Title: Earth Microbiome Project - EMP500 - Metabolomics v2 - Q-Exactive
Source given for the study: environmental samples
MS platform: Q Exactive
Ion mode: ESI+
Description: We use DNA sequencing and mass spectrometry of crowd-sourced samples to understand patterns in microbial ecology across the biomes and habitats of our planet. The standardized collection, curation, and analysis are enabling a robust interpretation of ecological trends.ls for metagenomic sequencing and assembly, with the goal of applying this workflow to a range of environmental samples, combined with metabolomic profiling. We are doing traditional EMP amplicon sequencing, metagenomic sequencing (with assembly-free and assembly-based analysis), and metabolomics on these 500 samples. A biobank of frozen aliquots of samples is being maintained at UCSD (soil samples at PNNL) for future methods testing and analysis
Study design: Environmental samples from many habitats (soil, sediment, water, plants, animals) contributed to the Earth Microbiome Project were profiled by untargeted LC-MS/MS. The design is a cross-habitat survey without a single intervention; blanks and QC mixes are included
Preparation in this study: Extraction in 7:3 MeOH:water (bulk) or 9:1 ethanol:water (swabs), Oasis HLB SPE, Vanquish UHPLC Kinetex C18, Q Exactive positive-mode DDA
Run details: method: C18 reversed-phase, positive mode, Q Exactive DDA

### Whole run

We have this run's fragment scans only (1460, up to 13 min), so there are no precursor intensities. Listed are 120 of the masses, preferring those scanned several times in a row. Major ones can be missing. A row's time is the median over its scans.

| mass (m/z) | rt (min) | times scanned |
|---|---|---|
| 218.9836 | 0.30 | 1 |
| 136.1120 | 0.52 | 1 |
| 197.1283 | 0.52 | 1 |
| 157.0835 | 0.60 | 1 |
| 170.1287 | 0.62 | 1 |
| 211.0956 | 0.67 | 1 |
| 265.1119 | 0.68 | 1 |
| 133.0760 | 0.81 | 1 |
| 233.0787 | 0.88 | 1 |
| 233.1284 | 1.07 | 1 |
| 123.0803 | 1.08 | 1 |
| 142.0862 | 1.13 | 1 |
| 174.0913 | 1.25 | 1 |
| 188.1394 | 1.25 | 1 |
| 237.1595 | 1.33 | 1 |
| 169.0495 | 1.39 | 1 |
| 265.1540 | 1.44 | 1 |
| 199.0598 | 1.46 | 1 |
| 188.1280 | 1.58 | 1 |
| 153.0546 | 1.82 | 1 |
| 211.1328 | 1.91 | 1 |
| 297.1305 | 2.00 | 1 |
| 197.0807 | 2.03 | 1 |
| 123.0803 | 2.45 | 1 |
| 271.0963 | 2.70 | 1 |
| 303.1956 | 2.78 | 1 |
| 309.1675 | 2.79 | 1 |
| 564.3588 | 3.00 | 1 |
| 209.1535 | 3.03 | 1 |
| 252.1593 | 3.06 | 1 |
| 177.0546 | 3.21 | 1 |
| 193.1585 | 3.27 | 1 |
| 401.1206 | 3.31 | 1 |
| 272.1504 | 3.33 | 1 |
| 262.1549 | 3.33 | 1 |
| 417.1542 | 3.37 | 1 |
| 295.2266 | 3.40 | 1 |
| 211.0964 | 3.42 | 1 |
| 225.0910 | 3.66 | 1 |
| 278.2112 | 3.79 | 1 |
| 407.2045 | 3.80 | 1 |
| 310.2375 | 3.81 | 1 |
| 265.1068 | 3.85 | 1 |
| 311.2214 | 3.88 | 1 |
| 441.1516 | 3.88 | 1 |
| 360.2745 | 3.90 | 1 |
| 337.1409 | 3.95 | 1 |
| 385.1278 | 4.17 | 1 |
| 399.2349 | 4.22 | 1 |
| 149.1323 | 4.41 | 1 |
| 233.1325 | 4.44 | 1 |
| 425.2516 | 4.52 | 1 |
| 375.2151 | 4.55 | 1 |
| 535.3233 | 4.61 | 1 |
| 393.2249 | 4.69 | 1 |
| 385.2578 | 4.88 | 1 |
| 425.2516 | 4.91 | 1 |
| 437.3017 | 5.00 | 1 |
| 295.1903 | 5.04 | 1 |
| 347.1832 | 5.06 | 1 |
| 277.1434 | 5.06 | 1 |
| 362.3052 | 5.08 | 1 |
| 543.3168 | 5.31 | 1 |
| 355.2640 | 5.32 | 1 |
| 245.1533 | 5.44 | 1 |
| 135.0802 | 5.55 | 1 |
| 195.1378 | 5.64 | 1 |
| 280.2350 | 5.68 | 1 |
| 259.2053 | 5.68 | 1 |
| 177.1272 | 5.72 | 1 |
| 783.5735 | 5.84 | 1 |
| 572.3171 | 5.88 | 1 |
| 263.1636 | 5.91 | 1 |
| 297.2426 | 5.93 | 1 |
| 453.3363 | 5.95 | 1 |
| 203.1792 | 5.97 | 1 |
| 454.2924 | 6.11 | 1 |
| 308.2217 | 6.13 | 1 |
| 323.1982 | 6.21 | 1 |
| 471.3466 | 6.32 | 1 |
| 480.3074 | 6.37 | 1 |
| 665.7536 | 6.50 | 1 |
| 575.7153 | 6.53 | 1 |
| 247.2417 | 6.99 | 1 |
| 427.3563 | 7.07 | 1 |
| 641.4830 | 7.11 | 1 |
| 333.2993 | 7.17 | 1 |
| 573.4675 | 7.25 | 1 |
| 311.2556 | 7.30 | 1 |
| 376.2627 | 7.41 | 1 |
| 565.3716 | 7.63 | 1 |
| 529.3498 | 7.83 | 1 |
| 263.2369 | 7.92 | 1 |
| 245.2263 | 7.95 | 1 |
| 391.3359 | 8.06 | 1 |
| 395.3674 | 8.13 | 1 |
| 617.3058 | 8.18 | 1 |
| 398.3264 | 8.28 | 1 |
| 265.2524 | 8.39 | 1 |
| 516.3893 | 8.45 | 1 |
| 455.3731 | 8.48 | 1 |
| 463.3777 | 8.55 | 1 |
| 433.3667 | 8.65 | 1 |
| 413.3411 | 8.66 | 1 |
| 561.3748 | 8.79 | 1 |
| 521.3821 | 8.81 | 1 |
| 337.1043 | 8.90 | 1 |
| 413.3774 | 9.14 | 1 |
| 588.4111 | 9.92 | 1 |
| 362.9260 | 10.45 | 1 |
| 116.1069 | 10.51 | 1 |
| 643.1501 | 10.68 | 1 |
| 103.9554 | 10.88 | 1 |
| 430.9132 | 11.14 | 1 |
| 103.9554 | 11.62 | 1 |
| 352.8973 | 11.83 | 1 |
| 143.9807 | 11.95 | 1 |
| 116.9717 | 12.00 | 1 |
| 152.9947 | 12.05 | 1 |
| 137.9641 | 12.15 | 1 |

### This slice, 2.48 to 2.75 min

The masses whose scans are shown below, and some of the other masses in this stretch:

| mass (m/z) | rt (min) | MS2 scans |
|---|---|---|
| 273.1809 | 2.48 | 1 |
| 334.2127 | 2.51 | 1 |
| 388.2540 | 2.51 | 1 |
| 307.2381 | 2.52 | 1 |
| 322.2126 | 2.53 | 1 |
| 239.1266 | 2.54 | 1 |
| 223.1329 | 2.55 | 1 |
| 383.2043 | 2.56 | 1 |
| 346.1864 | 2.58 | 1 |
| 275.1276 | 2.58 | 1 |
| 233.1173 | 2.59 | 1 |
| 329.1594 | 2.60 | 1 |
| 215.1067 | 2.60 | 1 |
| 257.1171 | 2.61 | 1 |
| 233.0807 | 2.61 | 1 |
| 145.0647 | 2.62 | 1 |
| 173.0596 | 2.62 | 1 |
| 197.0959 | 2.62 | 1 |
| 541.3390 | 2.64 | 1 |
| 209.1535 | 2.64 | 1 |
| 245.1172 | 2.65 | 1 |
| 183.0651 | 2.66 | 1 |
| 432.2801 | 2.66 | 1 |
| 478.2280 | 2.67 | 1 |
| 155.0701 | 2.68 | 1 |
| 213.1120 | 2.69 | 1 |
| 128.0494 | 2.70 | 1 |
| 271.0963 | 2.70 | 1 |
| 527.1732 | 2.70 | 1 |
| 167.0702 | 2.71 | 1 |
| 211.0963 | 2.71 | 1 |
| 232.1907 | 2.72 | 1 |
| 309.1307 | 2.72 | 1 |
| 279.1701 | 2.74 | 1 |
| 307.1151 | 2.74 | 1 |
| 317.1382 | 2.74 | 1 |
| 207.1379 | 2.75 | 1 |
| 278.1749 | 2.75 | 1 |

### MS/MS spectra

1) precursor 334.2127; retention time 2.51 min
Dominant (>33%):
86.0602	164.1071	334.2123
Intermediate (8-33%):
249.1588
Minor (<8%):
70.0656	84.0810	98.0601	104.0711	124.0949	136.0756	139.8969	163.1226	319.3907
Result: Ion C18H28N3O3+, likely [M+H]+ of C18H27N3O3; structure open.
Peaks:
- 334.2123 precursor
- 249.1588 C14H21N2O2+
- 164.1071 C10H14NO+
- 163.1226 C10H15N2+
- 136.0756 C8H10NO+
- 104.0711 C4H10NO2+
- 98.0601 C5H8NO+
- 86.0602 C4H8NO+
- 84.0810 C5H10N+
- 70.0656 C4H8N+

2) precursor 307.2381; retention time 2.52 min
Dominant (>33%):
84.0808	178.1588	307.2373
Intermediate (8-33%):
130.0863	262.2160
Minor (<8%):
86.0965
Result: Composition C18H31N2O2+; not identified further.
Peaks:
- 307.2373 precursor
- 262.2160 C17H28NO+
- 178.1588 C12H20N+
- 130.0863 C6H12NO2+
- 86.0965 C5H12N+
- 84.0808 C5H10N+

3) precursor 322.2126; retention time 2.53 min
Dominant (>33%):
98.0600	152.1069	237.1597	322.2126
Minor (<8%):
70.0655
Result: Ion C17H28N3O3+, likely [M+H]+ of C17H27N3O3; structure open.
Peaks:
- 322.2126 precursor
- 237.1597 C13H21N2O2+
- 152.1069 C9H14NO+
- 98.0600 C5H8NO+
- 70.0655 C4H8N+

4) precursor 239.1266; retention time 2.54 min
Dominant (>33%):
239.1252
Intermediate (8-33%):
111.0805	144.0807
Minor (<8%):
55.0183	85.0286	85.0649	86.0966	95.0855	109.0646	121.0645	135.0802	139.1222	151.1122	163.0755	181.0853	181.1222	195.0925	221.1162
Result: Fragments with one fitting formula: 144.0807 C10H10N+, 135.0802 C9H11O+, 121.0645 C8H9O+, 111.0805 C7H11O+, 109.0646 C7H9O+, 95.0855 C7H11+, 86.0966 C5H12N+, 85.0649 C5H9O+, 85.0286 C4H5O2+.

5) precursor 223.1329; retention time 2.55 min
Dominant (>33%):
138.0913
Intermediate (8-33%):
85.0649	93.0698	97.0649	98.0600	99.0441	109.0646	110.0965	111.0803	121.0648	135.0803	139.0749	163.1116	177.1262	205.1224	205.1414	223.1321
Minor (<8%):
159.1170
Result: Composition C13H19O3+; not identified further.

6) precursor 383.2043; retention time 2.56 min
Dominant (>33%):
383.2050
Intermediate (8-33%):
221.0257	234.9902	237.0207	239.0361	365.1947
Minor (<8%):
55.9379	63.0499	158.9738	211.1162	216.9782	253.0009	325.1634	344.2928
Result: Ion C18H32NaO7+, likely [M+Na]+ of C18H32O7; structure open.

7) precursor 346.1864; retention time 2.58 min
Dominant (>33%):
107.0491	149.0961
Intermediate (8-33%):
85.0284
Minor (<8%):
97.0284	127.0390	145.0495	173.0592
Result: [M+NH4]+ of C16H24O7; a weak lead is Rhododendrin, CC(CCc1ccc(O)cc1)OC1OC(CO)C(O)C(O)C1O or something close to it.
Peaks:
- 173.0592 C11H9O2+
- 149.0961 C10H13O+
- 145.0495 C6H9O4+
- 127.0390 C6H7O3+
- 107.0491 C7H7O+
- 97.0284 C5H5O2+
- 85.0284 C4H5O2+

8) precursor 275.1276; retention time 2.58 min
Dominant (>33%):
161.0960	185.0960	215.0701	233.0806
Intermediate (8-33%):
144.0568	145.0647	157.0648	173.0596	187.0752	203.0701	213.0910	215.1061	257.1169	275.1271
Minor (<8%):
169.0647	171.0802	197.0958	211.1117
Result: Composition C16H19O4+; not identified further.
Peaks:
- 275.1271 precursor
- 257.1169 C16H17O3+
- 233.0806 C13H13O4+
- 215.1061 C14H15O2+
- 215.0701 C13H11O3+
- 213.0910 C14H13O2+
- 211.1117 C15H15O+
- 203.0701 C12H11O3+
- 197.0958 C14H13O+
- 187.0752 C12H11O2+
- 185.0960 C13H13O+
- 173.0596 C11H9O2+
- 171.0802 C12H11O+
- 169.0647 C12H9O+
- 161.0960 C11H13O+
- 157.0648 C11H9O+
- 145.0647 C10H9O+
- 144.0568 C10H8O+•

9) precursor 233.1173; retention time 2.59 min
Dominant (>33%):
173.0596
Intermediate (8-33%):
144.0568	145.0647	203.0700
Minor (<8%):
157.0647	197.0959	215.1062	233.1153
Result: Composition C14H17O3+; not identified further.
Peaks:
- 233.1153 precursor
- 215.1062 C14H15O2+
- 203.0700 C12H11O3+
- 197.0959 C14H13O+
- 173.0596 C11H9O2+
- 157.0647 C11H9O+
- 145.0647 C10H9O+
- 144.0568 C10H8O+•

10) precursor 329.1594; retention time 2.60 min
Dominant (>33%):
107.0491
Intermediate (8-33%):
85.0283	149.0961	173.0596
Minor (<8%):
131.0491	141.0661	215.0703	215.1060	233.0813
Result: Appears at about the same time as scan 7, and the two masses fit one molecule, C16H24O7, as [M+NH4]+ there and [M+H]+ here. [M+H]+ of C16H24O7; a weak lead is Rhododendrin, CC(CCc1ccc(O)cc1)OC1OC(CO)C(O)C(O)C1O or something close to it.
Candidates for C16H24O7 [M+H]+, with the chance of each:
- Rhododendrin, CC(CCc1ccc(O)cc1)OC1OC(CO)C(O)C(O)C1O: 0.38
- CC(O)CCc1ccc(OC2OC(CO)C(O)C(O)C2O)cc1: 0.06
- other: 0.56
Peaks:
- 233.0813 C13H13O4+
- 215.1060 C14H15O2+
- 215.0703 C13H11O3+
- 173.0596 C11H9O2+
- 149.0961 C10H13O+
- 131.0491 C9H7O+
- 107.0491 C7H7O+
- 85.0283 C4H5O2+

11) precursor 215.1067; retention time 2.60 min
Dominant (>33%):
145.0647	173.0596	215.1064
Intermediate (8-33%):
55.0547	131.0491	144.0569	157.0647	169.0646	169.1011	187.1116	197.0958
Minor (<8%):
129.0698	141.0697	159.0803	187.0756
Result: Composition C14H15O2+; not identified further.
Peaks:
- 215.1064 precursor
- 197.0958 C14H13O+
- 187.1116 C13H15O+
- 187.0756 C12H11O2+
- 173.0596 C11H9O2+
- 169.1011 C13H13+
- 169.0646 C12H9O+
- 159.0803 C11H11O+
- 157.0647 C11H9O+
- 145.0647 C10H9O+
- 144.0569 C10H8O+•
- 141.0697 C11H9+
- 131.0491 C9H7O+
- 129.0698 C10H9+
- 55.0547 C4H7+

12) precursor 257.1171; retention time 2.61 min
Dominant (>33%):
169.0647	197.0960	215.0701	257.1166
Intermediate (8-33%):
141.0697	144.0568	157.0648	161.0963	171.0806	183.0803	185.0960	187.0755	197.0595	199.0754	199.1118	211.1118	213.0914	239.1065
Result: Composition C16H17O3+; not identified further.
Peaks:
- 257.1166 precursor
- 239.1065 C16H15O2+
- 215.0701 C13H11O3+
- 213.0914 C14H13O2+
- 211.1118 C15H15O+
- 199.1118 C14H15O+
- 199.0754 C13H11O2+
- 197.0960 C14H13O+
- 197.0595 C13H9O2+
- 187.0755 C12H11O2+
- 185.0960 C13H13O+
- 183.0803 C13H11O+
- 171.0806 C12H11O+
- 169.0647 C12H9O+
- 161.0963 C11H13O+
- 157.0648 C11H9O+
- 144.0568 C10H8O+•
- 141.0697 C11H9+

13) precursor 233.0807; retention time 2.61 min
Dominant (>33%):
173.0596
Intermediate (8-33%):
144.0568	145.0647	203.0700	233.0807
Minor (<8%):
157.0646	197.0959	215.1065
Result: Composition C13H13O4+; not identified further.
Peaks:
- 233.0807 precursor
- 203.0700 C12H11O3+
- 173.0596 C11H9O2+
- 157.0646 C11H9O+
- 145.0647 C10H9O+
- 144.0568 C10H8O+•

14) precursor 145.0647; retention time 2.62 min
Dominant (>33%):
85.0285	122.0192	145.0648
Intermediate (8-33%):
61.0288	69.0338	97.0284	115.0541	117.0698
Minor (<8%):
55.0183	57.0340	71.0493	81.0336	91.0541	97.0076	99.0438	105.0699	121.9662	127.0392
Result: Tentative composition C10H9O+.

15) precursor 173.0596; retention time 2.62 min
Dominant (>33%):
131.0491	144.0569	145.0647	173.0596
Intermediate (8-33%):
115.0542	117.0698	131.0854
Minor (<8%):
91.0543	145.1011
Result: Composition C11H9O2+; not identified further.
Peaks:
- 173.0596 precursor
- 145.0647 C10H9O+
- 144.0569 C10H8O+•
- 131.0491 C9H7O+
- 117.0698 C9H9+
- 115.0542 C9H7+
- 91.0543 C7H7+

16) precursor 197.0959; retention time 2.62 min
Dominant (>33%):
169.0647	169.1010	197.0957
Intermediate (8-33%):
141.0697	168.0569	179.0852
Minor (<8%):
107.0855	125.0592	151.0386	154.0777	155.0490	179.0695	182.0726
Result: Composition C14H13O+; not identified further.
Peaks:
- 197.0957 precursor
- 182.0726 C13H10O+•
- 179.0852 C14H11+
- 169.1010 C13H13+
- 169.0647 C12H9O+
- 168.0569 C12H8O+•
- 155.0490 C11H7O+
- 154.0777 C12H10+•
- 141.0697 C11H9+

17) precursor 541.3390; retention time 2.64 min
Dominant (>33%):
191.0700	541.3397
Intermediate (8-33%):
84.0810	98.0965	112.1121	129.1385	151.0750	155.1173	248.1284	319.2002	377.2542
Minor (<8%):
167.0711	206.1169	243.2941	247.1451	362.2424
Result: Ion C30H45N4O5+, likely [M+H]+ of C30H44N4O5; structure open.
Peaks:
- 541.3397 precursor
- 377.2542 C20H33N4O3+
- 362.2424 C20H32N3O3+
- 248.1284 C14H18NO3+
- 206.1169 C12H16NO2+
- 191.0700 C11H11O3+
- 167.0711 C9H11O3+
- 155.1173 C8H15N2O+
- 151.0750 C9H11O2+
- 129.1385 C7H17N2+
- 112.1121 C7H14N+
- 98.0965 C6H12N+
- 84.0810 C5H10N+

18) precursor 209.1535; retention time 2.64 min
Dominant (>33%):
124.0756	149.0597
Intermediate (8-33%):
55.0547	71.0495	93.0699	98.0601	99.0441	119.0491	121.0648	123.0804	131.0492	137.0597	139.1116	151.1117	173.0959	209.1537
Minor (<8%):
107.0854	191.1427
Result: Composition C13H21O2+; not identified further. Some main peaks are unassigned, so the spectrum may be mixed.

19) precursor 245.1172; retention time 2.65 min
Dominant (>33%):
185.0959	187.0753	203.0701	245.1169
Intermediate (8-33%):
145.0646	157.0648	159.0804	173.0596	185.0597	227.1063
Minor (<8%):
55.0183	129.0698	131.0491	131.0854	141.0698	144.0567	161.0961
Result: Composition C15H17O3+; not identified further.
Peaks:
- 245.1169 precursor
- 227.1063 C15H15O2+
- 203.0701 C12H11O3+
- 187.0753 C12H11O2+
- 185.0959 C13H13O+
- 185.0597 C12H9O2+
- 173.0596 C11H9O2+
- 161.0961 C11H13O+
- 159.0804 C11H11O+
- 157.0648 C11H9O+
- 145.0646 C10H9O+
- 141.0698 C11H9+
- 131.0854 C10H11+
- 131.0491 C9H7O+
- 129.0698 C10H9+
- 55.0183 C3H3O+

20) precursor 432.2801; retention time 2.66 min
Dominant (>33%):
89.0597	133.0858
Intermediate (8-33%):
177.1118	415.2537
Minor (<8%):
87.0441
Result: [M+NH4]+ of C18H38O10, probably Nonaethylene glycol, OCCOCCOCCOCCOCCOCCOCCOCCOCCO.
Candidates for C18H38O10 [M+NH4]+, with the chance of each:
- Nonaethylene glycol, OCCOCCOCCOCCOCCOCCOCCOCCOCCO: 0.88
- other: 0.12
Peaks:
- 415.2537 C18H39O10+
- 177.1118 C8H17O4+ (*CCOCCOCCOCCO)
- 133.0858 C6H13O3+ (*CCOCCOCCO)
- 89.0597 C4H9O2+ (*CCOCCO)
- 87.0441 C4H7O2+

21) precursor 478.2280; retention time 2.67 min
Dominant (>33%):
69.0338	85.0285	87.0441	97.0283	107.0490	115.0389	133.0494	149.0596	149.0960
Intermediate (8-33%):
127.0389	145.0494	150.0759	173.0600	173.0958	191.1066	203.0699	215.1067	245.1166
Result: [M+NH4]+ of C21H32O11; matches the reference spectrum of CC(CCc1ccc(O)cc1)OC1OC(COC2OCC(O)(CO)C2O)C(O)C(O)C1O. Isomers are not excluded.
Peaks:
- 245.1166 C15H17O3+
- 215.1067 C14H15O2+
- 203.0699 C12H11O3+
- 191.1066 C12H15O2+
- 173.0958 C12H13O+
- 173.0600 C11H9O2+
- 150.0759 C5H12NO4+
- 149.0960 C10H13O+
- 149.0596 C9H9O2+
- 145.0494 C6H9O4+
- 133.0494 C5H9O4+
- 127.0389 C6H7O3+
- 115.0389 C5H7O3+
- 107.0490 C7H7O+
- 97.0283 C5H5O2+
- 87.0441 C4H7O2+
- 85.0285 C4H5O2+
- 69.0338 C4H5O+

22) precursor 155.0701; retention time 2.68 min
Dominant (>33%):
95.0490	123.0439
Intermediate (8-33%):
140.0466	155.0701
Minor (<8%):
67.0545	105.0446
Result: Composition C8H11O3+; not identified further. Possibly formed in the source.
Peaks:
- 155.0701 precursor
- 140.0466 C7H8O3+•
- 123.0439 C7H7O2+
- 95.0490 C6H7O+
- 67.0545 C5H7+

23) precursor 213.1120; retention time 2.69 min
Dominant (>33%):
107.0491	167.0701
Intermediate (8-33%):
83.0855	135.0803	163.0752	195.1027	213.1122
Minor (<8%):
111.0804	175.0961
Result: Composition C11H17O4+; not identified further.
Peaks:
- 213.1122 precursor
- 175.0961 C8H15O4+
- 167.0701 C9H11O3+
- 163.0752 C10H11O2+
- 135.0803 C9H11O+
- 111.0804 C7H11O+
- 107.0491 C7H7O+
- 83.0855 C6H11+

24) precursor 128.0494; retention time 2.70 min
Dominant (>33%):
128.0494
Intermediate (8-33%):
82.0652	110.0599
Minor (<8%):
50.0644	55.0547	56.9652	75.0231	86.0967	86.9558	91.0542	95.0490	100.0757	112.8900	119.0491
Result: Tentative composition C9H6N+. Another ion of the same compound would help confirm this.

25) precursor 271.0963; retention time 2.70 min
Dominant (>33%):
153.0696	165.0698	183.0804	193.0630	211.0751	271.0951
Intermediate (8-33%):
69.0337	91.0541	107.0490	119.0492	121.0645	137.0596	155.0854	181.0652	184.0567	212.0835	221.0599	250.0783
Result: Composition C16H15O4+; not identified further. Likely class: Stilbenes.
Peaks:
- 271.0951 precursor
- 221.0599 C15H9O2+
- 212.0835 C14H12O2+•
- 211.0751 C14H11O2+
- 183.0804 C13H11O+
- 181.0652 C13H9O+
- 165.0698 C13H9+
- 155.0854 C12H11+
- 153.0696 C12H9+
- 137.0596 C8H9O2+
- 121.0645 C8H9O+
- 119.0492 C8H7O+
- 107.0490 C7H7O+
- 91.0541 C7H7+
- 69.0337 C4H5O+

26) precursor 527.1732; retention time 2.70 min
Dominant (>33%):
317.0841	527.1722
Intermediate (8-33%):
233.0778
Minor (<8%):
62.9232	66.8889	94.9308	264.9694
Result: Composition C22H32NaO13+; not identified further.
Candidates for C22H32O13 [M+Na]+, with the chance of each:
- COc1cc(C=CCO)cc(OC)c1OC1OC(CO)C(O)C(O)C1OC1OCC(O)(CO)C1O: 0.11
- COc1cc(C=CCO)cc(OC)c1OC1OCC(O)(COC2OC(CO)C(O)C(O)C2O)C1O: 0.09
- Multifidol 2-[apiosyl-(1->6)-glucoside], CCC(C)C(=O)c1c(O)cc(O)cc1OC1OC(COC2OCC(O)(CO)C2O)C(O)C(O)C1O: 0.07
- COc1cc(C=CCO)cc(OC2OC(CO)C(O)C(O)C2OC2OCC(O)(CO)C2O)c1OC: 0.06
- COc1cc(C=CCO)cc(OC)c1OC1OC(COC2OCC(O)(CO)C2O)C(O)C(O)C1O: 0.05
- other: 0.62
Peaks:
- 527.1722 precursor
- 317.0841 C11H18NaO9+
- 233.0778 C11H14NaO4+

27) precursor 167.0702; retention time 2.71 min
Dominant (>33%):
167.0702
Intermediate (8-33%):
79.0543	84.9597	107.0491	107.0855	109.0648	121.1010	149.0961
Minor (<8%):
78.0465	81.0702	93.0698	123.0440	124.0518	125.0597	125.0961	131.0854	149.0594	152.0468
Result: Composition C9H11O3+; not identified further. Possibly formed in the source.
Peaks:
- 167.0702 precursor
- 152.0468 C8H8O3+•
- 149.0594 C9H9O2+
- 125.0597 C7H9O2+
- 124.0518 C7H8O2+•
- 123.0440 C7H7O2+
- 109.0648 C7H9O+
- 107.0491 C7H7O+
- 93.0698 C7H9+
- 81.0702 C6H9+
- 79.0543 C6H7+
- 78.0465 C6H6+•

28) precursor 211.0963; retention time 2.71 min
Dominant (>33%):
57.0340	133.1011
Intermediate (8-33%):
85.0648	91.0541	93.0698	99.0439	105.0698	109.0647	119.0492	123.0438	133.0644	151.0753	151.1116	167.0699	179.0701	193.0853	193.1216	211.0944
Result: Composition C11H15O4+; not identified further.
Peaks:
- 211.0944 precursor
- 193.0853 C11H13O3+
- 179.0701 C10H11O3+
- 167.0699 C9H11O3+
- 151.0753 C9H11O2+
- 133.1011 C10H13+
- 133.0644 C9H9O+
- 123.0438 C7H7O2+
- 119.0492 C8H7O+
- 109.0647 C7H9O+
- 105.0698 C8H9+
- 99.0439 C5H7O2+
- 93.0698 C7H9+
- 91.0541 C7H7+
- 85.0648 C5H9O+
- 57.0340 C3H5O+

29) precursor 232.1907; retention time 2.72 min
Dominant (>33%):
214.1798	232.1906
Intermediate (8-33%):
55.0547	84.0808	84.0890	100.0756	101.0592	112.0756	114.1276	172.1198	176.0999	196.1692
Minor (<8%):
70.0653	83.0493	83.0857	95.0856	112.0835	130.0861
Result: Ion C12H26NO3+, likely [M+H]+ of C12H25NO3; structure open.
Peaks:
- 232.1906 precursor
- 214.1798 C12H24NO2+
- 196.1692 C12H22NO+
- 130.0861 C6H12NO2+
- 114.1276 C7H16N+
- 112.0756 C6H10NO+
- 101.0592 C5H9O2+
- 100.0756 C5H10NO+
- 95.0856 C7H11+
- 84.0808 C5H10N+
- 83.0857 C6H11+
- 83.0493 C5H7O+
- 70.0653 C4H8N+
- 55.0547 C4H7+

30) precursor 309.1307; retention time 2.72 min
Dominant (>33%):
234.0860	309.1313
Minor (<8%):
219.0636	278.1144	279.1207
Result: Ion C14H22NaO6+, likely [M+Na]+ of C14H22O6; structure open.
Candidates for C14H22O6 [M+Na]+, with the chance of each:
- COc1cc(CCCO)cc(OC)c1OC(CO)CO: 0.48
- other: 0.52
Peaks:
- 309.1313 precursor
- 279.1207 C13H20NaO5+
- 234.0860 C11H15NaO4+•

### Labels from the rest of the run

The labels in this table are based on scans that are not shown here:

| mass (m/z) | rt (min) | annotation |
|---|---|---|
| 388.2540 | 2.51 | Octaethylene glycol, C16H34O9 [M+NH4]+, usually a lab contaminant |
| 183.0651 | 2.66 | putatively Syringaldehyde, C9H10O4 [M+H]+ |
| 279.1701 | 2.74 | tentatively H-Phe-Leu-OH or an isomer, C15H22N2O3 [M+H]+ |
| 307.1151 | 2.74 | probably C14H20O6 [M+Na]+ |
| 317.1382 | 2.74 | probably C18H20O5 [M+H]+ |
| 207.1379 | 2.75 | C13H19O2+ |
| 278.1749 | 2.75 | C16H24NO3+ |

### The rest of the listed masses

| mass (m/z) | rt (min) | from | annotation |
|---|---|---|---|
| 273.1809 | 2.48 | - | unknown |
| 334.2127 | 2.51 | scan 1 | probably C18H27N3O3 [M+H]+ |
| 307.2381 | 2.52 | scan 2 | C18H31N2O2+ |
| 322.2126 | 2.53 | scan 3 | probably C17H27N3O3 [M+H]+ |
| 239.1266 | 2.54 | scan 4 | unknown |
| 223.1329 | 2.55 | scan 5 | probably C13H19O3+ |
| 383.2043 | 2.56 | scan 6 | probably C18H32O7 [M+Na]+ |
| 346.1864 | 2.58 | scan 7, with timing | probably [M+NH4]+ of the molecule that gives 329.1594 (tentatively Rhododendrin or an isomer) |
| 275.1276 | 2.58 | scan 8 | C16H19O4+ |
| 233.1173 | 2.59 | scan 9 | C14H17O3+ |
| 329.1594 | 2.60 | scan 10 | tentatively Rhododendrin or an isomer, C16H24O7 [M+H]+ |
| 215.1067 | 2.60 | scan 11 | C14H15O2+ |
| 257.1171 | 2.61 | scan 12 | C16H17O3+ |
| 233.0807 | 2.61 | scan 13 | C13H13O4+ |
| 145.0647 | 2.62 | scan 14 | tentatively C10H9O+ |
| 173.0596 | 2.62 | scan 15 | C11H9O2+ |
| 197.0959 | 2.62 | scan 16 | C14H13O+ |
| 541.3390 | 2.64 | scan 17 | probably C30H44N4O5 [M+H]+ |
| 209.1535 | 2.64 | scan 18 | probably C13H21O2+ (the spectrum may be mixed) |
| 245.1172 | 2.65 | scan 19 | C15H17O3+ |
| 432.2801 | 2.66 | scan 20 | likely Nonaethylene glycol, C18H38O10 [M+NH4]+, usually a lab contaminant |
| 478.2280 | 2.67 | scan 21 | putatively CC(CCc1ccc(O)cc1)OC1OC(COC2OCC(O)(CO)C2O)C(O)C(O)C1O or an isomer, C21H32O11 [M+NH4]+ |
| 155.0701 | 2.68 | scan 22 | C8H11O3+ |
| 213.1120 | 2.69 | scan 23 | C11H17O4+ |
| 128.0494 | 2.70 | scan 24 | tentatively C9H6N+ |
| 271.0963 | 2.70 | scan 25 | C16H15O4+ |
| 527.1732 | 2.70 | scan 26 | C22H32NaO13+ |
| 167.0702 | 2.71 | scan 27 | C9H11O3+ |
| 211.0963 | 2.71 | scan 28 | C11H15O4+ |
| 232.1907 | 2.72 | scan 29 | probably C12H25NO3 [M+H]+ |
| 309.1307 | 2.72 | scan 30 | probably C14H22O6 [M+Na]+ |

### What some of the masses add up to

- At 2.60 min, 2 masses probably come from one molecule, tentatively Rhododendrin or an isomer (C16H24O7): 329.1594 [M+H]+ and 346.1864 [M+NH4]+.